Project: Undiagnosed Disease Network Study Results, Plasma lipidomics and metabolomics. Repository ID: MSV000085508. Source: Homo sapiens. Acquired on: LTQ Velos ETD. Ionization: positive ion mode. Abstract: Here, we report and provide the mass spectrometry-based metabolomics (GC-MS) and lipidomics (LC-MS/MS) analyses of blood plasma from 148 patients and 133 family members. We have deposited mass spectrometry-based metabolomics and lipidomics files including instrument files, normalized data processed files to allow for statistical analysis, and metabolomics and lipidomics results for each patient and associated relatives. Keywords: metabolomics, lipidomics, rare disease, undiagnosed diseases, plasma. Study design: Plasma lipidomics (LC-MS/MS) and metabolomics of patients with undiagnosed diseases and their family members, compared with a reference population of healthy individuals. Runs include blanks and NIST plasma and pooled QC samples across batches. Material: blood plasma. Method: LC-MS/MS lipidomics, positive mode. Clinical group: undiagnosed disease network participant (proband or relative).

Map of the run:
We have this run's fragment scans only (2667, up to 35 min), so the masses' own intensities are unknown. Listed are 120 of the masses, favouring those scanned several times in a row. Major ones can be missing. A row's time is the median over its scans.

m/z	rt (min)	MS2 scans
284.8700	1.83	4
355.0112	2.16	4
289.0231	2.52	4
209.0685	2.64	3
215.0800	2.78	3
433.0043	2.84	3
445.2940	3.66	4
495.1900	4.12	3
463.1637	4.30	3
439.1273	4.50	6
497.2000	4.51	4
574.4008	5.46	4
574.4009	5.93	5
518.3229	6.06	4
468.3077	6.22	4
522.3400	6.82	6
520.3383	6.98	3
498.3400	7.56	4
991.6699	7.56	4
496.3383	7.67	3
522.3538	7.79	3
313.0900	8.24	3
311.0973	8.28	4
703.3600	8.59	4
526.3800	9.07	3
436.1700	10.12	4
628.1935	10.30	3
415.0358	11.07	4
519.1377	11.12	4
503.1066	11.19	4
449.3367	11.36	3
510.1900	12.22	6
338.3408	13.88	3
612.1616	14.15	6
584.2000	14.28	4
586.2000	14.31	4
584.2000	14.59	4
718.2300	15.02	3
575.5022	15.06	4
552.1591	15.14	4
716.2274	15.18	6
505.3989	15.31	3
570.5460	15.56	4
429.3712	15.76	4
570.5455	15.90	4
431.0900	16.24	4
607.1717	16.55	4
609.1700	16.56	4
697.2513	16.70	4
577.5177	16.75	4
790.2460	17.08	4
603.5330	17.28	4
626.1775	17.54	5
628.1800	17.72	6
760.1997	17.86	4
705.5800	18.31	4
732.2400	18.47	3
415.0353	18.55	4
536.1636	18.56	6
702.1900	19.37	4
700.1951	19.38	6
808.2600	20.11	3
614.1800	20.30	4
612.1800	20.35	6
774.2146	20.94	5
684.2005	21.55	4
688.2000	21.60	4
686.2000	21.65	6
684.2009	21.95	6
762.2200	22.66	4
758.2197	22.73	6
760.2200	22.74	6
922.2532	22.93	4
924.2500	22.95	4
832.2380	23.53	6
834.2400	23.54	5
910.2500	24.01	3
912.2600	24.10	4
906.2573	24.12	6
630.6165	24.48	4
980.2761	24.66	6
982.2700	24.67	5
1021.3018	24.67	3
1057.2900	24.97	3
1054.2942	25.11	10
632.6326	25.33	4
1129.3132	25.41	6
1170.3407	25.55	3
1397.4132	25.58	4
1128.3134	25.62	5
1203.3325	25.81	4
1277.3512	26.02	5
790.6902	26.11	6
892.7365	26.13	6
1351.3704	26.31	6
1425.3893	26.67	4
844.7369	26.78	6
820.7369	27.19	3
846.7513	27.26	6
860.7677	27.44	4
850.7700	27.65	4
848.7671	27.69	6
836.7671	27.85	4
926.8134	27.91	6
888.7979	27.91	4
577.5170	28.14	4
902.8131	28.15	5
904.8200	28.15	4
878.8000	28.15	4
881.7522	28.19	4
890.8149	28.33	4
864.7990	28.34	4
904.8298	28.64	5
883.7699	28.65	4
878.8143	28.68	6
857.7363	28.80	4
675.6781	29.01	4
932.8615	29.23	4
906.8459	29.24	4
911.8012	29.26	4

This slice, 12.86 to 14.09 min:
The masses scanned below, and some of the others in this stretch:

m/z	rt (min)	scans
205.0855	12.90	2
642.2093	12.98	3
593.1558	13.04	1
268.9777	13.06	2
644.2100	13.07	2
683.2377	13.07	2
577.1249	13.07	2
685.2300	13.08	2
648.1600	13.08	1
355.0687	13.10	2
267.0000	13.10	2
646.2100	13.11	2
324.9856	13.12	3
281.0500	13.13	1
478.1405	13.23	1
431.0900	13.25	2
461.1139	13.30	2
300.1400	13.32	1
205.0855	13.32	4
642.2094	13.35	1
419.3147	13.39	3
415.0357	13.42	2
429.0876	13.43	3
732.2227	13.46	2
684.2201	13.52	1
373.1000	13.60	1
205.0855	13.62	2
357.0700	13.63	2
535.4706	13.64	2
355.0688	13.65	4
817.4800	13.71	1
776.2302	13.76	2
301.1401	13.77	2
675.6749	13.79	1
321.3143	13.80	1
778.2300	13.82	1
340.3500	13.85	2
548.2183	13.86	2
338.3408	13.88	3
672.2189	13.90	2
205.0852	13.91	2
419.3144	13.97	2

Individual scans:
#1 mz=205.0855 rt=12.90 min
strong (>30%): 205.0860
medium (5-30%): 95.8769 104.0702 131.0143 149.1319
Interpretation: Tentative composition C12H13O3+. This scan alone may not settle the call.

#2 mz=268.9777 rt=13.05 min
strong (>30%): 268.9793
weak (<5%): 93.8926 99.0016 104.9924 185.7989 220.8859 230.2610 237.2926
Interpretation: Reads as inorganic or metal-containing ion. This scan alone may not settle the call. Confidence 0.78.

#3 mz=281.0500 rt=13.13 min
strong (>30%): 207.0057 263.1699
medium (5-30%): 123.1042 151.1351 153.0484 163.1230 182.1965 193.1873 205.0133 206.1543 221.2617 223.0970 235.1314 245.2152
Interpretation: No confident match or formula.

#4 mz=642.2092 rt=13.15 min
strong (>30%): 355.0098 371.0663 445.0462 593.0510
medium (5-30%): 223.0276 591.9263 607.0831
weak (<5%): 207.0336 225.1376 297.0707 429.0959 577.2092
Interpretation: Reads as siloxane background ion. This scan alone may not settle the call. Confidence 0.93.

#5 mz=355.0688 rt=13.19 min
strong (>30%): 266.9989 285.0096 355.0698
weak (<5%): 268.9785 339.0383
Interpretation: Reads as siloxane background ion. Confidence 0.95.

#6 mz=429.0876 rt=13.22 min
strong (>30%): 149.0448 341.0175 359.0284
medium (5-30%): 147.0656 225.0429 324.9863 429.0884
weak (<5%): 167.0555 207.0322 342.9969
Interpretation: Reads as siloxane background ion. Confidence 0.95.

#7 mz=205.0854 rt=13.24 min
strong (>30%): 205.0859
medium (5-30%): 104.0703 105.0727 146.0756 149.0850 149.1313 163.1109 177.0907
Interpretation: Tentative composition C12H13O3+. This scan alone may not settle the call.

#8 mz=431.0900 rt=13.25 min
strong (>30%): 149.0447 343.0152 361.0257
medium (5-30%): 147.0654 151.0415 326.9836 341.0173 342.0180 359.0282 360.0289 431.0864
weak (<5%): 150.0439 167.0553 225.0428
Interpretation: Reads as inorganic or metal-containing ion. This scan alone may not settle the call. Confidence 0.78.

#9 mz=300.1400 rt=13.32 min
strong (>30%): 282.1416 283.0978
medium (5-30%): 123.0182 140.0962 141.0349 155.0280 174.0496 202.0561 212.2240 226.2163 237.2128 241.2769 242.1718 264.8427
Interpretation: No annotation.

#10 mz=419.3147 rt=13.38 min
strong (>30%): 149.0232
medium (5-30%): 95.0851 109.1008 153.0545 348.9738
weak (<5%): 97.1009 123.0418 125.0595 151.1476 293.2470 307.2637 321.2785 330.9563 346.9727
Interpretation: Ion C26H43O4+, likely [M+H]+ of C26H42O4; structure open. Confidence 0.71. Class: Benzene and substituted derivatives.
Annotated peaks: 95.0851: C7H11+; 109.1008: C8H13+; 149.0232: C8H5O3+; 153.0545: C8H9O3+; 307.2637: C20H35O2+

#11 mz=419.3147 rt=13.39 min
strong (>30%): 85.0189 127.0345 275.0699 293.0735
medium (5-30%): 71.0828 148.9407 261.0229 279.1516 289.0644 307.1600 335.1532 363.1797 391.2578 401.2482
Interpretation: Composition C26H43O4+; not identified further. This scan alone may not settle the call. Much of the strong signal is not assigned to this ion.

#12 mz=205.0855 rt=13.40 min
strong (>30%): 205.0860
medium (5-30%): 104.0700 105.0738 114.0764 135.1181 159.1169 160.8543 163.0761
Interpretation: Tentative composition C12H13O3+. This scan alone may not settle the call.

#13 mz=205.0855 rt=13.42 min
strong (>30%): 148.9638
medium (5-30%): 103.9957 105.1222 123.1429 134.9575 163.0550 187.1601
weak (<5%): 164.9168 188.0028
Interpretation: Tentative composition C12H13O3+. This scan alone may not settle the call. Much of the strong signal is not assigned to this ion.

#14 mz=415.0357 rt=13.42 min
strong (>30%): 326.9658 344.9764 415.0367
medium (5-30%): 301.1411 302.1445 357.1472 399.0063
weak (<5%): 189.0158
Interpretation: Reads as inorganic or metal-containing ion. Confidence 0.80.

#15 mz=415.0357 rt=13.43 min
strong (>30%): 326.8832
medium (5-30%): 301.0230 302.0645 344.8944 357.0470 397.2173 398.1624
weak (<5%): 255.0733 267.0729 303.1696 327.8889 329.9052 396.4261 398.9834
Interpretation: Reads as inorganic or metal-containing ion. This scan alone may not settle the call. Confidence 0.78.

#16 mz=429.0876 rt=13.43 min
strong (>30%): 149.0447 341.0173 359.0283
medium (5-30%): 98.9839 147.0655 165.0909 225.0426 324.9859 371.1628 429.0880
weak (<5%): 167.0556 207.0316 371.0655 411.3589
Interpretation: Reads as siloxane background ion. Confidence 0.95.

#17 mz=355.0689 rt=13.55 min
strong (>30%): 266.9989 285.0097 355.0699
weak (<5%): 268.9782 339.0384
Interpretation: Reads as siloxane background ion. Confidence 0.95.

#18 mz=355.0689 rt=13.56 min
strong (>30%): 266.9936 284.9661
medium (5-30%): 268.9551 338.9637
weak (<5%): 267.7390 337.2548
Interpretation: Reads as siloxane background ion. This scan alone may not settle the call. Confidence 0.93.

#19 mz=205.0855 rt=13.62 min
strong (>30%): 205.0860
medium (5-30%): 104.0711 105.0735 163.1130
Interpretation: Tentative composition C12H13O3+. This scan alone may not settle the call.

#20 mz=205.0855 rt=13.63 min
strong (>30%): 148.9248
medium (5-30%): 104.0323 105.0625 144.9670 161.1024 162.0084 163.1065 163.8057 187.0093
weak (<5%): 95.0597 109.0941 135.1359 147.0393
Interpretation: Tentative composition C12H13O3+. This scan alone may not settle the call. Much of the strong signal is not assigned to this ion.

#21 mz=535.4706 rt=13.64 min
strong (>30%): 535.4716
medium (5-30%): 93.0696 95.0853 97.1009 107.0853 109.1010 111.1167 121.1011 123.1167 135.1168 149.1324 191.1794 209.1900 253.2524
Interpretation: Composition C34H63O4+; not identified further. Confidence 0.95. Class: Glycerolipids.
Annotated peaks: 93.0696: C7H9+; 95.0853: C7H11+; 97.1009: C7H13+; 107.0853: C8H11+; 109.1010: C8H13+; 111.1167: C8H15+; 121.1011: C9H13+; 123.1167: C9H15+; 135.1168: C10H15+; 149.1324: C11H17+; 191.1794: C14H23+; 209.1900: C14H25O+; 253.2524: C17H33O+; 535.4716: precursor

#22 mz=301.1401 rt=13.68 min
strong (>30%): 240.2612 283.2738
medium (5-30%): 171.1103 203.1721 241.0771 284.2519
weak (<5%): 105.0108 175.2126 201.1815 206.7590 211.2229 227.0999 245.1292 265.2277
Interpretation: Composition C16H22NaO4+; not identified further. This ion alone may not settle the call.

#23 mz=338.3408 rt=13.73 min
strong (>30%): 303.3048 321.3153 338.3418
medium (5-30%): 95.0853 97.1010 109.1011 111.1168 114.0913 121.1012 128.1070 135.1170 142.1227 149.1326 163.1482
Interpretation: Composition C22H44NO+; not identified further. Confidence 1.00. Class: Fatty Acyls.
Annotated peaks: 95.0853: C7H11+; 97.1010: C7H13+; 109.1011: C8H13+; 111.1168: C8H15+; 114.0913: C6H12NO+; 121.1012: C9H13+; 128.1070: C7H14NO+; 135.1170: C10H15+; 142.1227: C8H16NO+; 149.1326: C11H17+; 163.1482: C12H19+; 303.3048: C22H39+ loss of H2O + NH3; 321.3153: C22H41O+ loss of NH3; 338.3418: precursor

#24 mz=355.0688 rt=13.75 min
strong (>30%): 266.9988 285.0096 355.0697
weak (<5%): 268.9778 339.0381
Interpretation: Reads as siloxane background ion. Confidence 0.95.

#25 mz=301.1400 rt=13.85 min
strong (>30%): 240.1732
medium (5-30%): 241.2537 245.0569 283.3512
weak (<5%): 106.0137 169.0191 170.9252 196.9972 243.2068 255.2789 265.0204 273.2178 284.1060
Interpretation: Composition C16H22NaO4+; not identified further. This ion alone may not settle the call.

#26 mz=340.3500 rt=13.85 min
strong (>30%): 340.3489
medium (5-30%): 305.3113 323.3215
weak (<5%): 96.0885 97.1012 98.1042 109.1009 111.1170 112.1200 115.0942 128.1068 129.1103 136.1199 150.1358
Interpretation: Low-mass fragments fit 128.1068 C7H14NO+, 111.1170 C8H15+, 109.1009 C8H13+, 97.1012 C7H13+.

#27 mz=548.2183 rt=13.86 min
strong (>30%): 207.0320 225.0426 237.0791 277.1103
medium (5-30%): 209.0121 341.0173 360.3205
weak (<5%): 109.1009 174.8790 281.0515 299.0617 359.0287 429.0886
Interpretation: Reads as siloxane background ion. Confidence 0.95.

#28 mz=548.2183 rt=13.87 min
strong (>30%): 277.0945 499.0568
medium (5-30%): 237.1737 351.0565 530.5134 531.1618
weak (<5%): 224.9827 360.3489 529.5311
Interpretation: Reads as siloxane background ion. This scan alone may not settle the call. Confidence 0.93.

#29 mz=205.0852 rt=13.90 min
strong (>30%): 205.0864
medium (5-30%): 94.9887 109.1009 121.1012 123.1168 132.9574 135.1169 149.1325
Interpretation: Composition C12H13O3+; not identified further. This scan alone may not settle the call.

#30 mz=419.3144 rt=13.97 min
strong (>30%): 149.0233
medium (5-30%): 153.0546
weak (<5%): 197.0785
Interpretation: [M+H]+ of C26H42O4; a weak lead is Diisononyl phthalate, CC(C)CCCCCCOC(=O)c1ccccc1C(=O)OCCCCCCC(C)C or something close to it. Confidence 0.61. Class: Benzene and substituted derivatives.
Annotated peaks: 149.0233: C8H5O3+; 153.0546: C8H9O3+

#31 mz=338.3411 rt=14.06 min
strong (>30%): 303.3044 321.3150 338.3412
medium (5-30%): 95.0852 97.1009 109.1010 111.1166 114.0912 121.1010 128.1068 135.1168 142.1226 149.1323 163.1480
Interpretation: Ion C22H44NO+, likely [M+H]+ of C22H43NO; structure open. Confidence 0.97. Class: Fatty Acyls.
Annotated peaks: 95.0852: C7H11+; 97.1009: C7H13+; 109.1010: C8H13+; 111.1166: C8H15+; 114.0912: C6H12NO+; 121.1010: C9H13+; 128.1068: C7H14NO+; 135.1168: C10H15+; 142.1226: C8H16NO+; 149.1323: C11H17+; 163.1480: C12H19+; 303.3044: C22H39+ loss of H2O + NH3; 321.3150: C22H41O+ loss of NH3; 338.3412: precursor

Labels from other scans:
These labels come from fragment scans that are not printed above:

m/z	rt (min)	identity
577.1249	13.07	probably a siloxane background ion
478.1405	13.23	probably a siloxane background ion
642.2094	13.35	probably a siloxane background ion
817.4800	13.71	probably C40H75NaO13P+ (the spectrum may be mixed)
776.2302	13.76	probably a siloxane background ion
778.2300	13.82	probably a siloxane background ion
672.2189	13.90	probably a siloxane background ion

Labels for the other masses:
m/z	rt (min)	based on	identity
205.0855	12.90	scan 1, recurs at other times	tentatively C12H13O3+ (perhaps background, or a peak's tail)
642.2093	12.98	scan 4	probably a siloxane background ion
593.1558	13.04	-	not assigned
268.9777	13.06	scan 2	probably an inorganic or metal-containing ion
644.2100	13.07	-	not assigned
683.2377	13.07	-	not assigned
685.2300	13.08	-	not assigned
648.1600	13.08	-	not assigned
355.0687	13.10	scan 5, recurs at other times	probably a siloxane background ion (perhaps background, or a peak's tail)
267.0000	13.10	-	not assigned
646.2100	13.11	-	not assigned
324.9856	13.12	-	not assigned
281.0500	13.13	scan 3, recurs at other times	not assigned (perhaps background, or a peak's tail)
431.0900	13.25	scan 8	probably an inorganic or metal-containing ion
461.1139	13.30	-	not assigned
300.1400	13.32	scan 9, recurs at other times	not assigned (perhaps background, or a peak's tail)
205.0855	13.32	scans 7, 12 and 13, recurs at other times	tentatively C12H13O3+ (perhaps background, or a peak's tail)
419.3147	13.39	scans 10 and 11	probably C26H42O4 [M+H]+
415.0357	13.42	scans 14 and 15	probably an inorganic or metal-containing ion
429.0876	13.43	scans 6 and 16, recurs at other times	probably a siloxane background ion (perhaps background, or a peak's tail)
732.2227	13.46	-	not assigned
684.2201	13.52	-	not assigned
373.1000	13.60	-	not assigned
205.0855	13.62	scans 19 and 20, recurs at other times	tentatively C12H13O3+ (perhaps background, or a peak's tail)
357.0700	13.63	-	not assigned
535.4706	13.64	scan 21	C34H63O4+
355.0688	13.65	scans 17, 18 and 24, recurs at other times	probably a siloxane background ion (perhaps background, or a peak's tail)
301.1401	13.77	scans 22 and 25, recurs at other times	probably C16H22NaO4+ (perhaps background, or a peak's tail)
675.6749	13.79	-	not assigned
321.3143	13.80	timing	probably [M+H-NH3]+ of the molecule that gives 338.3408 (C22H43NO)
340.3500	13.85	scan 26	not assigned
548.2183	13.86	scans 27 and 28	probably a siloxane background ion
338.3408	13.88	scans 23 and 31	probably C22H43NO [M+H]+
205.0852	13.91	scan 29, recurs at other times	probably C12H13O3+ (perhaps background, or a peak's tail)
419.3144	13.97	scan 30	tentatively Diisononyl phthalate or an isomer, C26H42O4 [M+H]+, usually a lab contaminant

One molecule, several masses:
- At 13.88 min, 2 masses probably come from one molecule, C22H43NO: 338.3408 [M+H]+ and 321.3143 [M+H-NH3]+.